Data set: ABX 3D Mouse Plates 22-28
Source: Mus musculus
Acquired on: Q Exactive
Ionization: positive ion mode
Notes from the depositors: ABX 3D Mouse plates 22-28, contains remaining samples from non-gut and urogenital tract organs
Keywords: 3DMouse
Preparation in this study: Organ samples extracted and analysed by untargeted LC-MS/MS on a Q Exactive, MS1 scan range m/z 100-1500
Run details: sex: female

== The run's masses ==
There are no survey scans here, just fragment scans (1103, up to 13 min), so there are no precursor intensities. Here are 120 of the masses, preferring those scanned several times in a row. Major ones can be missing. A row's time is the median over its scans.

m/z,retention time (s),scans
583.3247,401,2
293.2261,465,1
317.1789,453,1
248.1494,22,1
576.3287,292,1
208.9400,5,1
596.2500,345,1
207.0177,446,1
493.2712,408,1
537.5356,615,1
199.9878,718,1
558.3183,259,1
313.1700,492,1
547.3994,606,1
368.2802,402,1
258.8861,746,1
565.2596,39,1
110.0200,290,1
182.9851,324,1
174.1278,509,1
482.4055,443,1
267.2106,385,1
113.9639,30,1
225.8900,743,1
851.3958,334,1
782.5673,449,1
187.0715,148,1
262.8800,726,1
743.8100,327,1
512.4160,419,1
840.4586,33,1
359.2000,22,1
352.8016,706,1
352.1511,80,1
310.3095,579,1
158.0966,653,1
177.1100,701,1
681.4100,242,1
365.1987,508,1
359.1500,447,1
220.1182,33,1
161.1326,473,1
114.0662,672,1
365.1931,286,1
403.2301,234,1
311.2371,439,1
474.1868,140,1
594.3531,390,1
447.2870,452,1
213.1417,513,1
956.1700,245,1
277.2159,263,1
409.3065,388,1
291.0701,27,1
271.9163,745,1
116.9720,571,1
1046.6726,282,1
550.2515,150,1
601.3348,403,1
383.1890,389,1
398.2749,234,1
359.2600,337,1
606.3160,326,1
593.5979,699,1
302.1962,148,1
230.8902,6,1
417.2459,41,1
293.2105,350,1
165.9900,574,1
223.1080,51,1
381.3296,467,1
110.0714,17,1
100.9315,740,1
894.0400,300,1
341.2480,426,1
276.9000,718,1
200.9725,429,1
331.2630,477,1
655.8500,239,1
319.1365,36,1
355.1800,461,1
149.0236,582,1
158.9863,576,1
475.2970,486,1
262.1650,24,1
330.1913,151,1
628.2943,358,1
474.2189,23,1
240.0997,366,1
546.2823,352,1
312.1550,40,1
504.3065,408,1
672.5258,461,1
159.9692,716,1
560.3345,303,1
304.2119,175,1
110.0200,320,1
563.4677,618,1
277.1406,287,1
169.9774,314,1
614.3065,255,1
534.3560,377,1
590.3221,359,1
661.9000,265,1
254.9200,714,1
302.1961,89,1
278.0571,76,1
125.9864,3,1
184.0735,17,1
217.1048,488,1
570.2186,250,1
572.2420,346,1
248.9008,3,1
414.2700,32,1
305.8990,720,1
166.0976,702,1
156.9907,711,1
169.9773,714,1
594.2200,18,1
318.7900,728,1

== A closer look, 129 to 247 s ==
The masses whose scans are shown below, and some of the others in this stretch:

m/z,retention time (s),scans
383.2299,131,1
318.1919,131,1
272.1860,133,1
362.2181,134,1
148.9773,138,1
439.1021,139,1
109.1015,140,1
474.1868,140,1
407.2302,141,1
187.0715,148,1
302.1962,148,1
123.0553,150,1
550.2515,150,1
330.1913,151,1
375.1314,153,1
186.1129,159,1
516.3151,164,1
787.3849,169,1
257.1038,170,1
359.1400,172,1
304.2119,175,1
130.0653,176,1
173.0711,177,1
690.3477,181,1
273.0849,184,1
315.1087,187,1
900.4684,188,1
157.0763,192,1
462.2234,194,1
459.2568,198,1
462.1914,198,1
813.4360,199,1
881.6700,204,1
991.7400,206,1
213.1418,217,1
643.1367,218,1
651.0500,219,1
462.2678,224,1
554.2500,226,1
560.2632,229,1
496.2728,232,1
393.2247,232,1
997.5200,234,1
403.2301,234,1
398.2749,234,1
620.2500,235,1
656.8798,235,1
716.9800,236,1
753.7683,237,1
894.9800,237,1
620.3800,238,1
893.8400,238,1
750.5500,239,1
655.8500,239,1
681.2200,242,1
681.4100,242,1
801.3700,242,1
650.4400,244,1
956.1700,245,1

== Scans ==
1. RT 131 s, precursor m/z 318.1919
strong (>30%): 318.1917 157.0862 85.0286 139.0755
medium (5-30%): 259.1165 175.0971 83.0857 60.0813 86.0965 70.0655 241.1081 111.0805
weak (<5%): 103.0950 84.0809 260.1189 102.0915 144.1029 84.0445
Tentatively the lipid CAR 8:1;O2 (C15H27NO6, [M+H]+). Estimated probability 0.52.

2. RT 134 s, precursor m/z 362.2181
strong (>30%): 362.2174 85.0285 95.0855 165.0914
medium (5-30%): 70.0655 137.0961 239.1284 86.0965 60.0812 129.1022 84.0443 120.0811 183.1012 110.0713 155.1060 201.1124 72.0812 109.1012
Likely the lipid CAR 10:1;O3 (C17H31NO7, [M+H]+). Estimated probability 0.87.

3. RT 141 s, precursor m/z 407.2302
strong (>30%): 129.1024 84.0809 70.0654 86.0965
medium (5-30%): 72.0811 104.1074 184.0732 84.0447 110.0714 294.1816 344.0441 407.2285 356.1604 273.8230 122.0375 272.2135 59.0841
Ion formula probably C20H31N4O5+. The call may need more than this one scan. Estimated probability 0.64.
Candidates for C20H30N4O5 [M+H]+, with the chance of each: Ile-Gln-Phe, CCC(C)C(N)C(=O)NC(CCC(N)=O)C(=O)NC(Cc1ccccc1)C(=O)O (19%); Leu-Gln-Phe, CC(C)CC(N)C(=O)NC(CCC(N)=O)C(=O)NC(Cc1ccccc1)C(=O)O (6%); other (75%)

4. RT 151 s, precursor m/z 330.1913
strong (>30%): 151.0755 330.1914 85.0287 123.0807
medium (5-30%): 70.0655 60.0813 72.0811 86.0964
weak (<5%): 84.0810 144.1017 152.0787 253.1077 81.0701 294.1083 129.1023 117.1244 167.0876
Likely formula C16H27NO6 ([M+H]+, ion C16H28NO6+). Estimated probability 0.93.

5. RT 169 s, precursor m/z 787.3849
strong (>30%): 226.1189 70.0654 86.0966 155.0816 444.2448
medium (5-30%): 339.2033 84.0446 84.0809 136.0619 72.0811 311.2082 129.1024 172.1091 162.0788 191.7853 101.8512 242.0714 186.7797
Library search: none. Formula: undetermined. Small ions: 155.0816 C7H11N2O2+, 86.0966 C5H12N+, 84.0809 C5H10N+, 84.0446 C4H6NO+, 70.0654 C4H8N+. Often a marker: 86.0966 (leucine or isoleucine immonium), 70.0654 (proline immonium); isomers are possible.

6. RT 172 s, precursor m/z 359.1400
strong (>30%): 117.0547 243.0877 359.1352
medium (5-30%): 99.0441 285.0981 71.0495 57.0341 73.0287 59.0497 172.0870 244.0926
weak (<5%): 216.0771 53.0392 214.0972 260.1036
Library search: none. Formula: undetermined. Small ions: 117.0547 C5H9O3+, 99.0441 C5H7O2+, 73.0287 C3H5O2+, 71.0495 C4H7O+, 57.0341 C3H5O+.

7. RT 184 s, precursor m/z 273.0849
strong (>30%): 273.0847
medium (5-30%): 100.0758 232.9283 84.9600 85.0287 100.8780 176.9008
Likely inorganic or metal-containing ion. This scan alone may not settle the call. Estimated probability 0.78.

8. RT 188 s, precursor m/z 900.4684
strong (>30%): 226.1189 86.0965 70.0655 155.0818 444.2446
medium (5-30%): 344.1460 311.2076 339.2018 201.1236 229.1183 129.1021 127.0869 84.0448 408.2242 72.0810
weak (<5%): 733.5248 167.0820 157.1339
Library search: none. Formula: undetermined. Small ions: 155.0818 C7H11N2O2+, 129.1021 C6H13N2O+, 127.0869 C6H11N2O+, 86.0965 C5H12N+, 70.0655 C4H8N+. Often a marker: 86.0965 (leucine or isoleucine immonium), 70.0655 (proline immonium); isomers are possible.

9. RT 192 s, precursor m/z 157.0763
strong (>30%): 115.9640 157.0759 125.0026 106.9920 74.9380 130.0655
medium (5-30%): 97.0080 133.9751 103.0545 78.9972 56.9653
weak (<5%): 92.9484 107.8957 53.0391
Ion formula probably C10H9N2+. Much of the strong signal is not assigned to this ion.

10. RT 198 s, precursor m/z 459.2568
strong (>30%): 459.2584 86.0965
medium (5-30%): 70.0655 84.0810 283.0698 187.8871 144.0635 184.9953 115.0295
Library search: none. Formula: undetermined. Small ions: 86.0965 C5H12N+, 84.0810 C5H10N+, 70.0655 C4H8N+. Often a marker: 86.0965 (leucine or isoleucine immonium), 84.0810 (lysine or pipecolate immonium), 70.0655 (proline immonium); isomers are possible.

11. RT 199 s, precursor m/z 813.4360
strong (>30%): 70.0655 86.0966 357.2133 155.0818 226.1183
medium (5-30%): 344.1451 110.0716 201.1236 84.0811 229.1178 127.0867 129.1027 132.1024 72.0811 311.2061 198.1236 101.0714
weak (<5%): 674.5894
Ion formula probably C36H61N8O13+. Estimated probability 0.59.

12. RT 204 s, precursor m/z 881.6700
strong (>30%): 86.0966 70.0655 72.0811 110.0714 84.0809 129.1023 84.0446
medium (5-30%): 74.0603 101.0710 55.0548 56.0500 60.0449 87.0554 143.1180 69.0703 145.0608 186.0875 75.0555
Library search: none. Formula: undetermined. Small ions: 110.0714 C5H8N3+, 86.0966 C5H12N+, 84.0809 C5H10N+, 72.0811 C4H10N+, 70.0655 C4H8N+. Often a marker: 110.0714 (histidine immonium), 86.0966 (leucine or isoleucine immonium), 84.0809 (lysine or pipecolate immonium); isomers are possible.

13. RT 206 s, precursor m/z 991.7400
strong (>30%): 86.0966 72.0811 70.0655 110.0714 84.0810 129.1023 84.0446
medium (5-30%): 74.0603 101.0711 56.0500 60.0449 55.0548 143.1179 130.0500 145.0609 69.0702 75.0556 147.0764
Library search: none. Formula: undetermined. Small ions: 110.0714 C5H8N3+, 86.0966 C5H12N+, 84.0810 C5H10N+, 72.0811 C4H10N+, 70.0655 C4H8N+. Often a marker: 110.0714 (histidine immonium), 86.0966 (leucine or isoleucine immonium), 84.0810 (lysine or pipecolate immonium); isomers are possible.

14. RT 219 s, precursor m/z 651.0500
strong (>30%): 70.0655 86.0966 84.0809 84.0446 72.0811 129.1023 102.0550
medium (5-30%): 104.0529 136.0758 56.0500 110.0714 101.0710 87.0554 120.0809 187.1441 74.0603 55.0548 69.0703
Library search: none. Formula: undetermined. Small ions: 86.0966 C5H12N+, 84.0809 C5H10N+, 84.0446 C4H6NO+, 72.0811 C4H10N+, 70.0655 C4H8N+. Often a marker: 86.0966 (leucine or isoleucine immonium), 84.0809 (lysine or pipecolate immonium), 84.0446 (glutamate or glutamine fragment); isomers are possible.

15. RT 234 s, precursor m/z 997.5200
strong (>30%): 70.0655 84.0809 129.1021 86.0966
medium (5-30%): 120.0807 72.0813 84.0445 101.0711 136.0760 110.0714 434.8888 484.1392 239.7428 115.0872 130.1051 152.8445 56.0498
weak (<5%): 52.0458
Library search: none. Formula: undetermined. Small ions: 129.1021 C6H13N2O+, 120.0807 C8H10N+, 86.0966 C5H12N+, 84.0809 C5H10N+, 70.0655 C4H8N+. Often a marker: 120.0807 (phenylalanine immonium), 86.0966 (leucine or isoleucine immonium), 84.0809 (lysine or pipecolate immonium); isomers are possible.

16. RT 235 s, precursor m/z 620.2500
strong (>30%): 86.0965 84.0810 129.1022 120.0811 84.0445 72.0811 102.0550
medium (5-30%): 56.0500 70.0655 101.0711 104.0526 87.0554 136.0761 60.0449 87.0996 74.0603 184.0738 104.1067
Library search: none. Formula: undetermined. Small ions: 129.1022 C6H13N2O+, 120.0811 C8H10N+, 86.0965 C5H12N+, 84.0810 C5H10N+, 84.0445 C4H6NO+. Often a marker: 120.0811 (phenylalanine immonium), 84.0810 (lysine or pipecolate immonium), 84.0445 (glutamate or glutamine fragment); isomers are possible.

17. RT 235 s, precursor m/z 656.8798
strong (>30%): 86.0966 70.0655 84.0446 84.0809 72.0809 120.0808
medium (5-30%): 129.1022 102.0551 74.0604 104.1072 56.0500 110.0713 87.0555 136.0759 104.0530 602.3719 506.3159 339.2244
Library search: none. Formula: undetermined. Small ions: 86.0966 C5H12N+, 84.0809 C5H10N+, 84.0446 C4H6NO+, 72.0809 C4H10N+, 70.0655 C4H8N+. Often a marker: 86.0966 (leucine or isoleucine immonium), 84.0809 (lysine or pipecolate immonium), 84.0446 (glutamate or glutamine fragment); isomers are possible.

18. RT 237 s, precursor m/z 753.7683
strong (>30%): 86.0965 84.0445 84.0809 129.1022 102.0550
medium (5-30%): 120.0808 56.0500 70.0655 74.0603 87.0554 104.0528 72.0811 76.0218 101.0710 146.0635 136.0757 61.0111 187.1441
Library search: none. Formula: undetermined. Small ions: 129.1022 C6H13N2O+, 102.0550 C4H8NO2+, 86.0965 C5H12N+, 84.0809 C5H10N+, 84.0445 C4H6NO+. Often a marker: 86.0965 (leucine or isoleucine immonium), 84.0809 (lysine or pipecolate immonium), 84.0445 (glutamate or glutamine fragment); isomers are possible.

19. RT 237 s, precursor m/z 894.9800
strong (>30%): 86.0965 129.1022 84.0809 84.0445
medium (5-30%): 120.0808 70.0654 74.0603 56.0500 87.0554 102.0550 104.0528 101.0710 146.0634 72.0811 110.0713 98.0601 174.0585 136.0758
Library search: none. Formula: undetermined. Small ions: 129.1022 C6H13N2O+, 120.0808 C8H10N+, 86.0965 C5H12N+, 84.0809 C5H10N+, 84.0445 C4H6NO+. Often a marker: 120.0808 (phenylalanine immonium), 86.0965 (leucine or isoleucine immonium), 84.0809 (lysine or pipecolate immonium); isomers are possible.

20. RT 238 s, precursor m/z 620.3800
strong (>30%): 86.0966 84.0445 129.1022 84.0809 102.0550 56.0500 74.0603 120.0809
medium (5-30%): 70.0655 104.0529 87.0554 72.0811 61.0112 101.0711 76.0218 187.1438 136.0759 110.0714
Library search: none. Formula: undetermined. Small ions: 129.1022 C6H13N2O+, 102.0550 C4H8NO2+, 86.0966 C5H12N+, 84.0809 C5H10N+, 84.0445 C4H6NO+. Often a marker: 86.0966 (leucine or isoleucine immonium), 84.0809 (lysine or pipecolate immonium), 84.0445 (glutamate or glutamine fragment); isomers are possible.

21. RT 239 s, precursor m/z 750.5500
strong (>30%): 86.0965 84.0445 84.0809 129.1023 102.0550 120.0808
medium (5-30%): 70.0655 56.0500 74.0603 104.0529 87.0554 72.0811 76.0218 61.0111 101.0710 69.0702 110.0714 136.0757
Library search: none. Formula: undetermined. Small ions: 129.1023 C6H13N2O+, 102.0550 C4H8NO2+, 86.0965 C5H12N+, 84.0809 C5H10N+, 84.0445 C4H6NO+. Often a marker: 86.0965 (leucine or isoleucine immonium), 84.0809 (lysine or pipecolate immonium), 84.0445 (glutamate or glutamine fragment); isomers are possible.

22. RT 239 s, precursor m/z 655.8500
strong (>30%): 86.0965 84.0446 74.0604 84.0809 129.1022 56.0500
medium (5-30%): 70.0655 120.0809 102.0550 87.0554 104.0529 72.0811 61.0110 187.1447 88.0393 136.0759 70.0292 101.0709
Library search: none. Formula: undetermined. Small ions: 129.1022 C6H13N2O+, 86.0965 C5H12N+, 84.0809 C5H10N+, 84.0446 C4H6NO+, 74.0604 C3H8NO+. Often a marker: 86.0965 (leucine or isoleucine immonium), 84.0809 (lysine or pipecolate immonium), 84.0446 (glutamate or glutamine fragment); isomers are possible.

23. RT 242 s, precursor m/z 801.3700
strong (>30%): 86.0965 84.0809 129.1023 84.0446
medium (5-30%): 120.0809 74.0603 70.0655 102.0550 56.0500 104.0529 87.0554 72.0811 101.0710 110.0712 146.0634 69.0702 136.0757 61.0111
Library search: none. Formula: undetermined. Small ions: 129.1023 C6H13N2O+, 120.0809 C8H10N+, 86.0965 C5H12N+, 84.0809 C5H10N+, 84.0446 C4H6NO+. Often a marker: 120.0809 (phenylalanine immonium), 86.0965 (leucine or isoleucine immonium), 84.0809 (lysine or pipecolate immonium); isomers are possible.

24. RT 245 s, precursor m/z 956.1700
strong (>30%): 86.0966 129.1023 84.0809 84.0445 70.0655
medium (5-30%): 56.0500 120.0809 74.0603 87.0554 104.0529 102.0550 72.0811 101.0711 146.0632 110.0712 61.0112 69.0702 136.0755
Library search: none. Formula: undetermined. Small ions: 129.1023 C6H13N2O+, 86.0966 C5H12N+, 84.0809 C5H10N+, 84.0445 C4H6NO+, 70.0655 C4H8N+. Often a marker: 86.0966 (leucine or isoleucine immonium), 84.0809 (lysine or pipecolate immonium), 84.0445 (glutamate or glutamine fragment); isomers are possible.

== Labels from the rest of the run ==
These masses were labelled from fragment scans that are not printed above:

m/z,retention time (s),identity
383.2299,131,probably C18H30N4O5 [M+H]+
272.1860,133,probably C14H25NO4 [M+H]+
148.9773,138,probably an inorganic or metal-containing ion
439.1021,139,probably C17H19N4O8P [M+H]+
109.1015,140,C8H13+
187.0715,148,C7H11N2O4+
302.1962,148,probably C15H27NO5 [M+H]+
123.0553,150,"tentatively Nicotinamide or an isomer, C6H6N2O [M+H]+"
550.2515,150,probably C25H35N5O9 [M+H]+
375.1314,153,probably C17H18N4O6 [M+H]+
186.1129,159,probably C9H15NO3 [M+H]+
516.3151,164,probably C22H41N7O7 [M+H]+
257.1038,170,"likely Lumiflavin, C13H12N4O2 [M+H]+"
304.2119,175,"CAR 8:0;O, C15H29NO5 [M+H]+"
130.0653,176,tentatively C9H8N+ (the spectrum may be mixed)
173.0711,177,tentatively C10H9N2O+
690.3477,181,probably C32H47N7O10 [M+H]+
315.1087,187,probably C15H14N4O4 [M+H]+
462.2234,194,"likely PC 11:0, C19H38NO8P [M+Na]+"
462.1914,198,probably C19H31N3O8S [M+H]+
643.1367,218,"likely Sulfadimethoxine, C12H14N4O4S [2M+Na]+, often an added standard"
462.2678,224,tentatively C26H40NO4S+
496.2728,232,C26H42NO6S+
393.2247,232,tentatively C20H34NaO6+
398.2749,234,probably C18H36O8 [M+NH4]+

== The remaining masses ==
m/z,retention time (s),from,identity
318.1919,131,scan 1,"tentatively CAR 8:1;O2, C15H27NO6 [M+H]+"
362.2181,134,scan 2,"likely CAR 10:1;O3, C17H31NO7 [M+H]+"
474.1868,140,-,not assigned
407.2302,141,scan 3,tentatively C20H31N4O5+
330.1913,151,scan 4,probably C16H27NO6 [M+H]+
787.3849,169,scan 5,not assigned
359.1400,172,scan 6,not assigned
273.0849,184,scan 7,probably an inorganic or metal-containing ion
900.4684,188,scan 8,not assigned
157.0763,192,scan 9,tentatively C10H9N2+ (the spectrum may be mixed)
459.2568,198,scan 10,not assigned
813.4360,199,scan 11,tentatively C36H61N8O13+
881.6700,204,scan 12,not assigned
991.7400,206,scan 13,not assigned
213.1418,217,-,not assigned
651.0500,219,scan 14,not assigned
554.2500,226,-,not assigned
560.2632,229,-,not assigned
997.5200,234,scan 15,not assigned
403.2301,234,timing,probably [M+Na]+ of the molecule that gives 398.2749 (C18H36O8)
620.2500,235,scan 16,not assigned
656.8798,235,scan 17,not assigned
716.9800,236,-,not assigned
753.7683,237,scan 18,not assigned
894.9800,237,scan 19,not assigned
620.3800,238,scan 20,not assigned
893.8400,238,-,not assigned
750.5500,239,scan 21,not assigned
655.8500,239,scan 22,not assigned
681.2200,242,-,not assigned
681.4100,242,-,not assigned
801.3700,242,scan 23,not assigned
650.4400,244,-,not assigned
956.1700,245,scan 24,not assigned

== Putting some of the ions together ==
- At 234 s, 2 masses probably come from one molecule, C18H36O8: 398.2749 [M+NH4]+ and 403.2301 [M+Na]+.